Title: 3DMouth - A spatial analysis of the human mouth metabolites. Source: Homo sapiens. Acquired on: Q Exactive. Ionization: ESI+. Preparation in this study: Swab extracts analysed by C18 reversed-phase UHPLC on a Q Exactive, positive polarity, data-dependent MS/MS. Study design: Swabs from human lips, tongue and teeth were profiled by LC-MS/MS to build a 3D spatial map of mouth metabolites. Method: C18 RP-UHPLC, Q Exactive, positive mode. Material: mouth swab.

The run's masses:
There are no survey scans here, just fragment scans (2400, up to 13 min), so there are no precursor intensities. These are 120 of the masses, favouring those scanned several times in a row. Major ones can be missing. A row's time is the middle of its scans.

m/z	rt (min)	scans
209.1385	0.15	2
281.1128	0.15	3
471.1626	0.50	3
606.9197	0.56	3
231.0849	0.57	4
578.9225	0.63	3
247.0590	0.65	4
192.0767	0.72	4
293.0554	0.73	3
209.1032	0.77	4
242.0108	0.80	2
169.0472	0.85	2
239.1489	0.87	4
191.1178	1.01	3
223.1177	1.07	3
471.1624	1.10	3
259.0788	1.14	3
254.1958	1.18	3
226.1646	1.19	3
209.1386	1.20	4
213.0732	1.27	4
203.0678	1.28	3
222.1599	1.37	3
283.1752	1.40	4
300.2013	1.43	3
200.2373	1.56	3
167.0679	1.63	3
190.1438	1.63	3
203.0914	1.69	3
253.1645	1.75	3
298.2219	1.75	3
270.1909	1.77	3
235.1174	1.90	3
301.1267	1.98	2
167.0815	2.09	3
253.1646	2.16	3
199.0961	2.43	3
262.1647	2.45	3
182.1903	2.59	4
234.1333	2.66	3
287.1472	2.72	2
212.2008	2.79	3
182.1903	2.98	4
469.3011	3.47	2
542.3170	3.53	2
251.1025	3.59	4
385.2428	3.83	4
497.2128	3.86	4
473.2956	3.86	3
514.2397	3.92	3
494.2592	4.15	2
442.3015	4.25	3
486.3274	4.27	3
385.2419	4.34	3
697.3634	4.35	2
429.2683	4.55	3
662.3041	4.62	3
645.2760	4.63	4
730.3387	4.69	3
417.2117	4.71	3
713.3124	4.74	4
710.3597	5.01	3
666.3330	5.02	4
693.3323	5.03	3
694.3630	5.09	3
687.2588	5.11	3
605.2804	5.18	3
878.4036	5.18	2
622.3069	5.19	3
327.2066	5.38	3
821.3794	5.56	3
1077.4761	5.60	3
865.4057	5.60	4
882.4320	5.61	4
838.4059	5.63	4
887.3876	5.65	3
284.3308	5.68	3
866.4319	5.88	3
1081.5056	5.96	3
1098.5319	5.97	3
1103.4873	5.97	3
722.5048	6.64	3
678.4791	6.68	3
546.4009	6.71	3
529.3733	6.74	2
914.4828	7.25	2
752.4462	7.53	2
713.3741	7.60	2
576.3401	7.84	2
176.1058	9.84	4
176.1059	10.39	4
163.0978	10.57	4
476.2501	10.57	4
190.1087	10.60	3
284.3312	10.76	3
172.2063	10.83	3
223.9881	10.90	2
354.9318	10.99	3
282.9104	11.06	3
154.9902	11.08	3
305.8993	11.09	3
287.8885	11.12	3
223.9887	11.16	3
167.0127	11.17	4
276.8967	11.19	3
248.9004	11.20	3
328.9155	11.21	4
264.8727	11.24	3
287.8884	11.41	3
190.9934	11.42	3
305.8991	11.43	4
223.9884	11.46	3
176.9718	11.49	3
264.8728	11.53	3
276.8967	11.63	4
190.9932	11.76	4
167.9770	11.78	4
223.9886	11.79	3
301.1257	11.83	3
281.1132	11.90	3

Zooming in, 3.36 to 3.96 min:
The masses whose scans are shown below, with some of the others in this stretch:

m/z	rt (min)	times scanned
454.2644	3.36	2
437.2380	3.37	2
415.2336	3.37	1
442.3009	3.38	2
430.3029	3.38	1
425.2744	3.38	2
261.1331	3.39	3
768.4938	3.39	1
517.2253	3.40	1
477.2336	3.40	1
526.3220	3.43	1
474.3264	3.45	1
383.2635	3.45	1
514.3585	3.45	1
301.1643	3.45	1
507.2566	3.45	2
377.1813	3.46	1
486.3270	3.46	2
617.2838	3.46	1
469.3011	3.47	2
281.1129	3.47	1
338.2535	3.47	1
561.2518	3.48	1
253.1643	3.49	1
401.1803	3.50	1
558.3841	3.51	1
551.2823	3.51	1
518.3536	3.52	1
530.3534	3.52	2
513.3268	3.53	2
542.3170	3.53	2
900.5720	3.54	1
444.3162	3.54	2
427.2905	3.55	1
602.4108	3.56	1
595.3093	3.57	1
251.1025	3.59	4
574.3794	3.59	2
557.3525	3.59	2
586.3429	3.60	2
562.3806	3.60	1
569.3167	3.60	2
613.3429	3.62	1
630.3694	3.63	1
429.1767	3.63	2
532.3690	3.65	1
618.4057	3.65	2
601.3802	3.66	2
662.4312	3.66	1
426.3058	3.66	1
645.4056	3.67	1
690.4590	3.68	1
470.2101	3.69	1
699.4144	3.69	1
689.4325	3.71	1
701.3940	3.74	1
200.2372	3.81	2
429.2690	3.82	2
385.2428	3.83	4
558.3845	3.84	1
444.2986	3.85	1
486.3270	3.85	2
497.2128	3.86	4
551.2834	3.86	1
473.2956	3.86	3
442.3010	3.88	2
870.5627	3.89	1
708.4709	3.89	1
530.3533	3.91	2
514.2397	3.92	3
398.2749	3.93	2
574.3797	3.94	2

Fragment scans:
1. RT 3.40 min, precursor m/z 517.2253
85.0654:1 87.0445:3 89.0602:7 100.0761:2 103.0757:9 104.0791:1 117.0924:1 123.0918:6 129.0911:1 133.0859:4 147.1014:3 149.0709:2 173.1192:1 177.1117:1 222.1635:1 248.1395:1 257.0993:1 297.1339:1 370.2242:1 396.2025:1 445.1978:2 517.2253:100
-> By mass alone: 89.0602 C4H9O2+, 87.0445 C4H7O2+. Possible markers: 89.0602 (polyethylene glycol unit). Candidate ion formulas, none certain: C19H37N2O14+ 0.11. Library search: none.

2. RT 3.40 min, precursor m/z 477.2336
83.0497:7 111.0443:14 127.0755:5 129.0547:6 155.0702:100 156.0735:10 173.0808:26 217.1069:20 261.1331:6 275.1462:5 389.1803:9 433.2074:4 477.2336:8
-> C22H37O11+; most likely C22H36O11 as [M+H]+. No structure assigned. Confidence 0.79.
Candidates for C22H36O11 [M+H]+, with the chance of each: O=C1CCCCC(=O)OCCOCCOC(=O)CCCCC(=O)OCCOCCOCCO1 (in silico) (20%) | something else (80%)

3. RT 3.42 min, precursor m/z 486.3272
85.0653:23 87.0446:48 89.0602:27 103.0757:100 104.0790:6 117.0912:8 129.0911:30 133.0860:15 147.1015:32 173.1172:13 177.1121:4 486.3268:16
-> Tentatively C=CCOCCOCCOCCOCCOCCOCCOCCOCCOCCOC (C22H44O10, [M+NH4]+). Confidence 0.61. Likely class: Organooxygen compounds.
Candidates for C22H44O10 [M+NH4]+, with the chance of each: C=CCOCCOCCOCCOCCOCCOCCOCCOCCOCCOC (61%) | something else (39%)

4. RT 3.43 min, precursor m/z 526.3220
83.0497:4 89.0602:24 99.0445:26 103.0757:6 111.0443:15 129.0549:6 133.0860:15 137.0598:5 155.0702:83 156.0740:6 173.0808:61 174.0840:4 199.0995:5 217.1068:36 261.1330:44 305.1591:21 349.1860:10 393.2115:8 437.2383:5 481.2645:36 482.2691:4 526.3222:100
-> Losses from the precursor: C2H7N to 481.2645. Ion formula probably C24H48NO11+. Confidence 0.53.

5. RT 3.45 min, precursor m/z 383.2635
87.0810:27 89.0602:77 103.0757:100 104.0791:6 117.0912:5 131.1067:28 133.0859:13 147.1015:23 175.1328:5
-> Tentatively CCCOCCOCCOCCOCCOCCOCCOCCOC (C18H38O8, [M+H]+). Confidence 0.52.
Candidates for C18H38O8 [M+H]+, with the chance of each: CCCOCCOCCOCCOCCOCCOCCOCCOC (52%) | COCCOCCOCCOCCOCCOCCOCCOC(C)C (13%) | something else (35%)

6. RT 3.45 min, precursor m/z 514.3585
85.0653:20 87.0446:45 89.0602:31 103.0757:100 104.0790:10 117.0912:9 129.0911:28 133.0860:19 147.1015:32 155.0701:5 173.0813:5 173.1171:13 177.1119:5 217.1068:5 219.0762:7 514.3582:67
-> By mass alone: 89.0602 C4H9O2+, 87.0446 C4H7O2+. Possible markers: 89.0602 (polyethylene glycol unit). No confident formula. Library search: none.

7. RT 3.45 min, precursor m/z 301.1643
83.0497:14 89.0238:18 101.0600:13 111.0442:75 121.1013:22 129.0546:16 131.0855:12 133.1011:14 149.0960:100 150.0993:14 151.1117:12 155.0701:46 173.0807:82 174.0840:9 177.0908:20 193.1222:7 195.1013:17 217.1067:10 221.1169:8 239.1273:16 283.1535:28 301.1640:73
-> Losses from the precursor: H2O to 283.1535, C6H12O6 to 121.1013. Ion formula probably C15H25O6+. Confidence 0.60.

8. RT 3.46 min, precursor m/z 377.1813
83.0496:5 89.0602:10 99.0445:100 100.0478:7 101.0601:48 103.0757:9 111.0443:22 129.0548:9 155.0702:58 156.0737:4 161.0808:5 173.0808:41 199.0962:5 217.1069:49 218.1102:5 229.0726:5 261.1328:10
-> By mass alone: 89.0602 C4H9O2+. Candidate ion formulas, none certain: C17H29O9+ 0.53. If right, neutral C17H28O9, [M+H]+. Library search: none.

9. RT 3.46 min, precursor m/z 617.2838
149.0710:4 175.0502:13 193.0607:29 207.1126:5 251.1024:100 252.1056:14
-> Ion formula probably C30H41N4O10+. Confidence 0.84. Likely class: Benzene and substituted derivatives.

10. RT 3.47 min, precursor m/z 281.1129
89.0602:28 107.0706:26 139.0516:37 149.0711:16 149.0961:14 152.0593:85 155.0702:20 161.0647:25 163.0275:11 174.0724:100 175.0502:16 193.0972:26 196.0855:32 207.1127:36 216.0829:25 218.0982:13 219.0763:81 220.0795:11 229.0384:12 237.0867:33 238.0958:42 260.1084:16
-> Likely calcium adduct ion: CaC10H22N2O3Na+. Confidence 0.53.

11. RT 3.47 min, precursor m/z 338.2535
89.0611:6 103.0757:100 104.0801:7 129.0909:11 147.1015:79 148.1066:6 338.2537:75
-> Ion formula probably C16H36NO6+. Confidence 0.57.

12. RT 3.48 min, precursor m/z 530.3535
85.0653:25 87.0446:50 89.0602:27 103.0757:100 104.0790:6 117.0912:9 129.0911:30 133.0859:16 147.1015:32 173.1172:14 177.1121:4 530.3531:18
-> Tentatively C=CCOCCOCCOCCOCCOCCOCCOCCOCCOCCOCCOC (C24H48O11, [M+NH4]+). Confidence 0.52.
Candidates for C24H48O11 [M+NH4]+, with the chance of each: C=CCOCCOCCOCCOCCOCCOCCOCCOCCOCCOCCOC (52%) | C=COCCCOCCOCCOCCOCCOCCOCCOCCOCCOCCOC (3%) | something else (45%)

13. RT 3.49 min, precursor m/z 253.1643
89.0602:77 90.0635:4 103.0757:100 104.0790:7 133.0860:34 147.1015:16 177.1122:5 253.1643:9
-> Likely 2,5,8,11,14-Pentaoxahexadecan-16-ol, COCCOCCOCCOCCOCCO or a close isomer (C11H24O6, [M+H]+). Confidence 0.84.
Candidates for C11H24O6 [M+H]+, with the chance of each: 2,5,8,11,14-Pentaoxahexadecan-16-ol, COCCOCCOCCOCCOCCO (48%) | something else (52%)

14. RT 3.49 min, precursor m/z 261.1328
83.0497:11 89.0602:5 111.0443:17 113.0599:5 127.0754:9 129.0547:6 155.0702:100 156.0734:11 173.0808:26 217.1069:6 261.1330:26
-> Ion formula probably C12H21O6+. Possibly formed in the source. Confidence 0.88.

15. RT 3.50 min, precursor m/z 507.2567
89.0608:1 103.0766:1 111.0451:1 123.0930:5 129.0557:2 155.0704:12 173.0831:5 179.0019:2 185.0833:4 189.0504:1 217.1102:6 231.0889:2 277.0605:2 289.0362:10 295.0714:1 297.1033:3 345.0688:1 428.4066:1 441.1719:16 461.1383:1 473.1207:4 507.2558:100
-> Comes out with scan 3, and the two masses fit one molecule, C22H44O10, as [M+NH4]+ there and [M+K]+ here. That would make the ion C22H44KO10+.

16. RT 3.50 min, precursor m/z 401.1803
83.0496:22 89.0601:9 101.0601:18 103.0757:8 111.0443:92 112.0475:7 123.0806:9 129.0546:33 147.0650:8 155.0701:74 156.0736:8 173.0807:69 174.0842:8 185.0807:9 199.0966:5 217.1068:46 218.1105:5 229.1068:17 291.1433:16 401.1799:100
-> Likely magnesium adduct ion: MgC13H33N2O8S+. Confidence 0.63.

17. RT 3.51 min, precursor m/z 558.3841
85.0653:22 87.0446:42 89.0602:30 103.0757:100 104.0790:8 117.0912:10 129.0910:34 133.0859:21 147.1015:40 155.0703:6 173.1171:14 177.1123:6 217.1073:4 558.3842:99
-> C26H56NO11+; most likely C26H52O11 as [M+NH4]+. No structure assigned. A better scan would help confirm this. Confidence 0.80.
Candidates, with the chance of each: COCCOCCOCCOCCOCCOCCOCCOCCOCCCCC(=O)OC(C)(C)C as [M+NH4]+ (in silico) (6%) | CCCNCCOCCOCCOCCOCCOCCOCCOCCOCCOCCOCCOC as [M+H]+ (5%) | something else (89%)

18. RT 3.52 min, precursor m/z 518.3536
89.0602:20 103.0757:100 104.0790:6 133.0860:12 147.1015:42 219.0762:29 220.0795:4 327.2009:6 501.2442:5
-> Ion formula probably C23H52NO11+. Confidence 0.76.

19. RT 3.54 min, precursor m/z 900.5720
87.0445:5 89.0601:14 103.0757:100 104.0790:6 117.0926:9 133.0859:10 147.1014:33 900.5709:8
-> C40H86NO20+; most likely C40H82O20 as [M+NH4]+. No structure assigned. Confidence 0.80.
Candidates for C40H82O20 [M+NH4]+, with the chance of each: COCCOCCOCCOCCOCCOCCOCCOCCOCCOCCOCCOCCOCCOCCOCCOCCOCCOCCOCCOC (in silico) (17%) | something else (83%)

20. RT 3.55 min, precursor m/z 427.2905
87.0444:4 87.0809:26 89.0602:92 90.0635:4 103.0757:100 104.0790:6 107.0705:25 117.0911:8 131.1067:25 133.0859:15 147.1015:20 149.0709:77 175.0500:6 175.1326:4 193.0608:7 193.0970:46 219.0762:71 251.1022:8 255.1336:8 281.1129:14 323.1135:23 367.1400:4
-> Ion formula probably C20H43O9+. Confidence 0.54.

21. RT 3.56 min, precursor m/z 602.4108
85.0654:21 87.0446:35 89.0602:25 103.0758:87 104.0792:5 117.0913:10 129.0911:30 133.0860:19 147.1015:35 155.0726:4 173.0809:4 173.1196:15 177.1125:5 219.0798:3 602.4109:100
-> Ion formula probably C28H60NO12+. Confidence 0.60.
Candidates for C28H56O12 [M+NH4]+, with the chance of each: C=CCOCCOCCOCCOCCOCCOCCOCCOCCOCCOCCOCCOC(C)C (11%) | something else (89%)

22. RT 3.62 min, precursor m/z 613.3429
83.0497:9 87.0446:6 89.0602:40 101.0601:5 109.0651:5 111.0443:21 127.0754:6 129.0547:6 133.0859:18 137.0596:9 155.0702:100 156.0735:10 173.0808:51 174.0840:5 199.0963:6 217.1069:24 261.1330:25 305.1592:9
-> Ion formula probably C28H53O14+. Confidence 0.90.

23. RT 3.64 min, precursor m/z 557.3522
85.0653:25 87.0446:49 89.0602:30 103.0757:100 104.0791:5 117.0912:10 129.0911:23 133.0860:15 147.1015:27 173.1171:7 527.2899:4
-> Tentatively C=CCOCCOCCOCCOCCOCCOCCOCCOCCOCCOCCOCCOC (C26H52O12, [M+H]+). Confidence 0.61.
Candidates for C26H52O12 [M+H]+, with the chance of each: C=CCOCCOCCOCCOCCOCCOCCOCCOCCOCCOCCOCCOC (61%) | COCCOCCOCCOCCOCCOCCOCCOCCOCCOCCOC1CCCCO1 (6%) | C=COCCCOCCOCCOCCOCCOCCOCCOCCOCCOCCOCCOC (3%) | something else (30%)

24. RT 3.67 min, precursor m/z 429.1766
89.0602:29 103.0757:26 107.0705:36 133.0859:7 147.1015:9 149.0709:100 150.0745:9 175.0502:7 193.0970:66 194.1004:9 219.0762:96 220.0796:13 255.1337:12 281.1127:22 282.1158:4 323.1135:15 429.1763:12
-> Ion formula probably C21H25N4O6+. Confidence 0.56.
Candidates for C21H24N4O6 [M+H]+, with the chance of each: Cc1ccc(NC(=O)Nc2ccc(C)c(NC(=O)OCCOCCO)c2)cc1N=C=O (in silico) (14%) | something else (86%)

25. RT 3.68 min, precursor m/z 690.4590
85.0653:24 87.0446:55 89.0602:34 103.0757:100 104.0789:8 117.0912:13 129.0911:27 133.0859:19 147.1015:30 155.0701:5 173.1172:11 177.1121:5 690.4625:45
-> Ion formula probably C32H68NO14+. Confidence 0.52.

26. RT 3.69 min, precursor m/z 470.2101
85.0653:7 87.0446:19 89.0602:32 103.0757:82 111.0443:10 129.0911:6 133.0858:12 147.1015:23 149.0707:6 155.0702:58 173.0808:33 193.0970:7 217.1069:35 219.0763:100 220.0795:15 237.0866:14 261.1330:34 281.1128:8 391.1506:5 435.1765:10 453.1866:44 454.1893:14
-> Losses from the precursor: NH3 to 453.1866, H2O + NH3 to 435.1765. By mass alone: 89.0602 C4H9O2+, 87.0446 C4H7O2+. Possible markers: 89.0602 (polyethylene glycol unit). Candidate ion formulas, none certain: C19H33N3NaO9+ 0.13. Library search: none.

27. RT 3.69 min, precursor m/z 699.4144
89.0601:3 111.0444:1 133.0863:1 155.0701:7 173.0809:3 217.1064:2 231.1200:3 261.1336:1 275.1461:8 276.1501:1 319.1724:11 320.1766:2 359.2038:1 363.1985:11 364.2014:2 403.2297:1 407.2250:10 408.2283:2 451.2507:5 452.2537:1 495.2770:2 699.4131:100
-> By mass alone: 89.0601 C4H9O2+. Possible markers: 89.0601 (polyethylene glycol unit). Candidate ion formulas, none certain: C40H59O10+ 0.12. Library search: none.

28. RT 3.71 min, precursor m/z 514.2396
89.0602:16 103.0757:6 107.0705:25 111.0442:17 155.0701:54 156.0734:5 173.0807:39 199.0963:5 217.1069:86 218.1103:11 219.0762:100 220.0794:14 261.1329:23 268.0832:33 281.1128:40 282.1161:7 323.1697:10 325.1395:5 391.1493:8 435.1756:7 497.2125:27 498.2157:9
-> Losses from the precursor: NH3 to 497.2125. Ion formula probably C23H36N3O10+. Confidence 0.53.

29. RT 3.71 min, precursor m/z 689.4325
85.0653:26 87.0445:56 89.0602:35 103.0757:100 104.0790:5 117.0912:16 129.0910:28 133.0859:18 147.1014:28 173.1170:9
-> Ion formula probably C32H65O15+. Confidence 0.86.

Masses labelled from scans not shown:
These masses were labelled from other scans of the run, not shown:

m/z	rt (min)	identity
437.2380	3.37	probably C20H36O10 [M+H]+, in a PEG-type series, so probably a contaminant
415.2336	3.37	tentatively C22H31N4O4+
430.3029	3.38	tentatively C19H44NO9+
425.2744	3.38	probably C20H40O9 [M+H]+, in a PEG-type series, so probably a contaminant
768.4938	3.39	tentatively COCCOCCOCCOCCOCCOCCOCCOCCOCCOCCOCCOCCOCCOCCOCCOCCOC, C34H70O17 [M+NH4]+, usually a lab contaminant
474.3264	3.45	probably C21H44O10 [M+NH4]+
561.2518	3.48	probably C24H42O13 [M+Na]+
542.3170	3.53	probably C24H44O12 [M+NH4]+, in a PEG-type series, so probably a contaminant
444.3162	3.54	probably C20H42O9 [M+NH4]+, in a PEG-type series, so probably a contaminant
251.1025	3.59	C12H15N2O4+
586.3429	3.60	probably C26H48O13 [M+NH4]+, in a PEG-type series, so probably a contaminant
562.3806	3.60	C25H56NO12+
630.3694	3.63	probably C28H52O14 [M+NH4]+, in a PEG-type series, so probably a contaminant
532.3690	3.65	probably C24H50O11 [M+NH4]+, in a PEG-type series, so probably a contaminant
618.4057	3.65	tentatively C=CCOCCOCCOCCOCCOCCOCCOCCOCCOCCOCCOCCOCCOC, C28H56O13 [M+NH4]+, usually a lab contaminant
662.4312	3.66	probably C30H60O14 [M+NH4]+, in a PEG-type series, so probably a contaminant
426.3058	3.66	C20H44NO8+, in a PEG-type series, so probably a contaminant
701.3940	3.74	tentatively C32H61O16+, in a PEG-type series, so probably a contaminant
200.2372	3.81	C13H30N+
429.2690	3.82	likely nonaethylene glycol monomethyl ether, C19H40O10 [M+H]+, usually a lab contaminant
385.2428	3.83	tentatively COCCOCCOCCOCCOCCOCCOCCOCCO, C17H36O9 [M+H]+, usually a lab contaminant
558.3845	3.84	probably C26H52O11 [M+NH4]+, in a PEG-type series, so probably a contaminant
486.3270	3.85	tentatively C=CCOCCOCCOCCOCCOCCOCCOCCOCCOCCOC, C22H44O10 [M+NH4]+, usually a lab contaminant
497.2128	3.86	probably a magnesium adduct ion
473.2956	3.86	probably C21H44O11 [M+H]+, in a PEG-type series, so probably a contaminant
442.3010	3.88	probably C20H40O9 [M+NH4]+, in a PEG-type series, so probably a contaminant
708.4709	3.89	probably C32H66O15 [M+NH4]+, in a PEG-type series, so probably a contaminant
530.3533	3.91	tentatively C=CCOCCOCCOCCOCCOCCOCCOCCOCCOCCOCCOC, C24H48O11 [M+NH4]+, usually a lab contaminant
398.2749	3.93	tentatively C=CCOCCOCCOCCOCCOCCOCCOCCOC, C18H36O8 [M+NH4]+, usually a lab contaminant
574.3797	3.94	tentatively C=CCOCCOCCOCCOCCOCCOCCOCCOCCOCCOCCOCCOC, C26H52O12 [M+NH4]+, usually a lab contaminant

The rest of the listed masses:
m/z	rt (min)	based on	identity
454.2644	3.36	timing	probably [M+NH4]+ of the molecule that gives 437.2380 (C20H36O10), in a PEG-type series, so probably a contaminant
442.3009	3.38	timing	probably [M+NH4]+ of the molecule that gives 425.2744 (C20H40O9), in a PEG-type series, so probably a contaminant
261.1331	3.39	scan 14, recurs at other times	tentatively C12H21O6+ (perhaps background, or a peak's tail)
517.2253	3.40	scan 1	no label
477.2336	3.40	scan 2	probably C22H36O11 [M+H]+
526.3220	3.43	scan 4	tentatively C24H48NO11+, in a PEG-type series, so probably a contaminant
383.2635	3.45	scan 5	tentatively CCCOCCOCCOCCOCCOCCOCCOCCOC, C18H38O8 [M+H]+, usually a lab contaminant
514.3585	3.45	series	probably an ethoxylated polymer, one of a series with steps of C2H4O
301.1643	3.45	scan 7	tentatively C15H25O6+
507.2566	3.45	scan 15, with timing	probably [M+K]+ of the molecule that gives 486.3270 (tentatively C=CCOCCOCCOCCOCCOCCOCCOCCOCCOCCOC), usually a lab contaminant
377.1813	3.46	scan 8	no label
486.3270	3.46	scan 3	tentatively C=CCOCCOCCOCCOCCOCCOCCOCCOCCOCCOC, C22H44O10 [M+NH4]+, usually a lab contaminant
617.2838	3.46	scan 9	tentatively C30H41N4O10+
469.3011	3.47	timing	probably [M+H]+ of the molecule that gives 486.3270 (tentatively C=CCOCCOCCOCCOCCOCCOCCOCCOCCOCCOC), usually a lab contaminant
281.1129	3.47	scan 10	probably a calcium adduct ion
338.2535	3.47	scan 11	tentatively C16H36NO6+, in a PEG-type series, so probably a contaminant
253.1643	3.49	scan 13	likely 2,5,8,11,14-Pentaoxahexadecan-16-ol or an isomer, C11H24O6 [M+H]+, usually a lab contaminant
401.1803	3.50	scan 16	probably a magnesium adduct ion
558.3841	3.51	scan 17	probably C26H52O11 [M+NH4]+, in a PEG-type series, so probably a contaminant
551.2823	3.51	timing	probably [M+K]+ of the molecule that gives 530.3534 (tentatively C=CCOCCOCCOCCOCCOCCOCCOCCOCCOCCOCCOC), usually a lab contaminant
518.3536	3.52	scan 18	tentatively C23H52NO11+
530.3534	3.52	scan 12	tentatively C=CCOCCOCCOCCOCCOCCOCCOCCOCCOCCOCCOC, C24H48O11 [M+NH4]+, usually a lab contaminant
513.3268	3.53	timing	probably [M+H]+ of the molecule that gives 530.3534 (tentatively C=CCOCCOCCOCCOCCOCCOCCOCCOCCOCCOCCOC), usually a lab contaminant
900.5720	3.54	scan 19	probably C40H82O20 [M+NH4]+
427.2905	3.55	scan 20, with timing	probably [M+H]+ of the molecule that gives 444.3162 (C20H42O9), in a PEG-type series, so probably a contaminant
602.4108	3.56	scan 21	tentatively C28H60NO12+, in a PEG-type series, so probably a contaminant
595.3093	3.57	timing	probably [M+K]+ of the molecule that gives 557.3525 (tentatively C=CCOCCOCCOCCOCCOCCOCCOCCOCCOCCOCCOCCOC), usually a lab contaminant
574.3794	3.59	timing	probably [M+NH4]+ of the molecule that gives 557.3525 (tentatively C=CCOCCOCCOCCOCCOCCOCCOCCOCCOCCOCCOCCOC), usually a lab contaminant
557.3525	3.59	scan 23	tentatively C=CCOCCOCCOCCOCCOCCOCCOCCOCCOCCOCCOCCOC, C26H52O12 [M+H]+, usually a lab contaminant
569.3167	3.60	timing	probably [M+H]+ of the molecule that gives 586.3429 (C26H48O13), in a PEG-type series, so probably a contaminant
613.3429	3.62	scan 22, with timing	probably [M+H]+ of the molecule that gives 630.3694 (C28H52O14), in a PEG-type series, so probably a contaminant
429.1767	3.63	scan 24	tentatively C21H25N4O6+
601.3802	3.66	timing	probably [M+H]+ of the molecule that gives 618.4057 (tentatively C=CCOCCOCCOCCOCCOCCOCCOCCOCCOCCOCCOCCOCCOC), usually a lab contaminant
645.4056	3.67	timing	probably [M+H]+ of the molecule that gives 662.4312 (C30H60O14), in a PEG-type series, so probably a contaminant
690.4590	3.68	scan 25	tentatively C32H68NO14+, in a PEG-type series, so probably a contaminant
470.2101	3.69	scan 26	no label
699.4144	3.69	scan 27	no label
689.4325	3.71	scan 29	tentatively C32H65O15+, in a PEG-type series, so probably a contaminant
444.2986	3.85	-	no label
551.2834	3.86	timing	probably [M+K]+ of the molecule that gives 530.3533 (tentatively C=CCOCCOCCOCCOCCOCCOCCOCCOCCOCCOCCOC), usually a lab contaminant
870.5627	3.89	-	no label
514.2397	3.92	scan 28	tentatively C23H36N3O10+

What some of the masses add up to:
- At 3.37 min, 2 masses probably come from one molecule, C20H36O10, in a PEG-type series, so probably a contaminant: 437.2380 [M+H]+ and 454.2644 [M+NH4]+.
- At 3.38 min, 2 masses probably come from one molecule, C20H40O9, in a PEG-type series, so probably a contaminant: 425.2744 [M+H]+ and 442.3009 [M+NH4]+.
- At 3.46 min, 3 masses probably come from one molecule, tentatively C=CCOCCOCCOCCOCCOCCOCCOCCOCCOCCOC (C22H44O10), usually a lab contaminant: 486.3270 [M+NH4]+, 469.3011 [M+H]+ and 507.2566 [M+K]+.
- At 3.52 min, 3 masses probably come from one molecule, tentatively C=CCOCCOCCOCCOCCOCCOCCOCCOCCOCCOCCOC (C24H48O11), usually a lab contaminant: 530.3534 [M+NH4]+, 513.3268 [M+H]+ and 551.2823 [M+K]+.
- At 3.54 min, 2 masses probably come from one molecule, C20H42O9, in a PEG-type series, so probably a contaminant: 444.3162 [M+NH4]+ and 427.2905 [M+H]+.
- At 3.59 min, 3 masses probably come from one molecule, tentatively C=CCOCCOCCOCCOCCOCCOCCOCCOCCOCCOCCOCCOC (C26H52O12), usually a lab contaminant: 557.3525 [M+H]+, 574.3794 [M+NH4]+ and 595.3093 [M+K]+.
- At 3.60 min, 2 masses probably come from one molecule, C26H48O13, in a PEG-type series, so probably a contaminant: 586.3429 [M+NH4]+ and 569.3167 [M+H]+.
- At 3.63 min, 2 masses probably come from one molecule, C28H52O14, in a PEG-type series, so probably a contaminant: 630.3694 [M+NH4]+ and 613.3429 [M+H]+.
- At 3.65 min, 2 masses probably come from one molecule, tentatively C=CCOCCOCCOCCOCCOCCOCCOCCOCCOCCOCCOCCOCCOC (C28H56O13), usually a lab contaminant: 618.4057 [M+NH4]+ and 601.3802 [M+H]+.
- At 3.66 min, 2 masses probably come from one molecule, C30H60O14, in a PEG-type series, so probably a contaminant: 662.4312 [M+NH4]+ and 645.4056 [M+H]+.
- At 3.91 min, 2 masses probably come from one molecule, tentatively C=CCOCCOCCOCCOCCOCCOCCOCCOCCOCCOCCOC (C24H48O11), usually a lab contaminant: 530.3533 [M+NH4]+ and 551.2834 [M+K]+.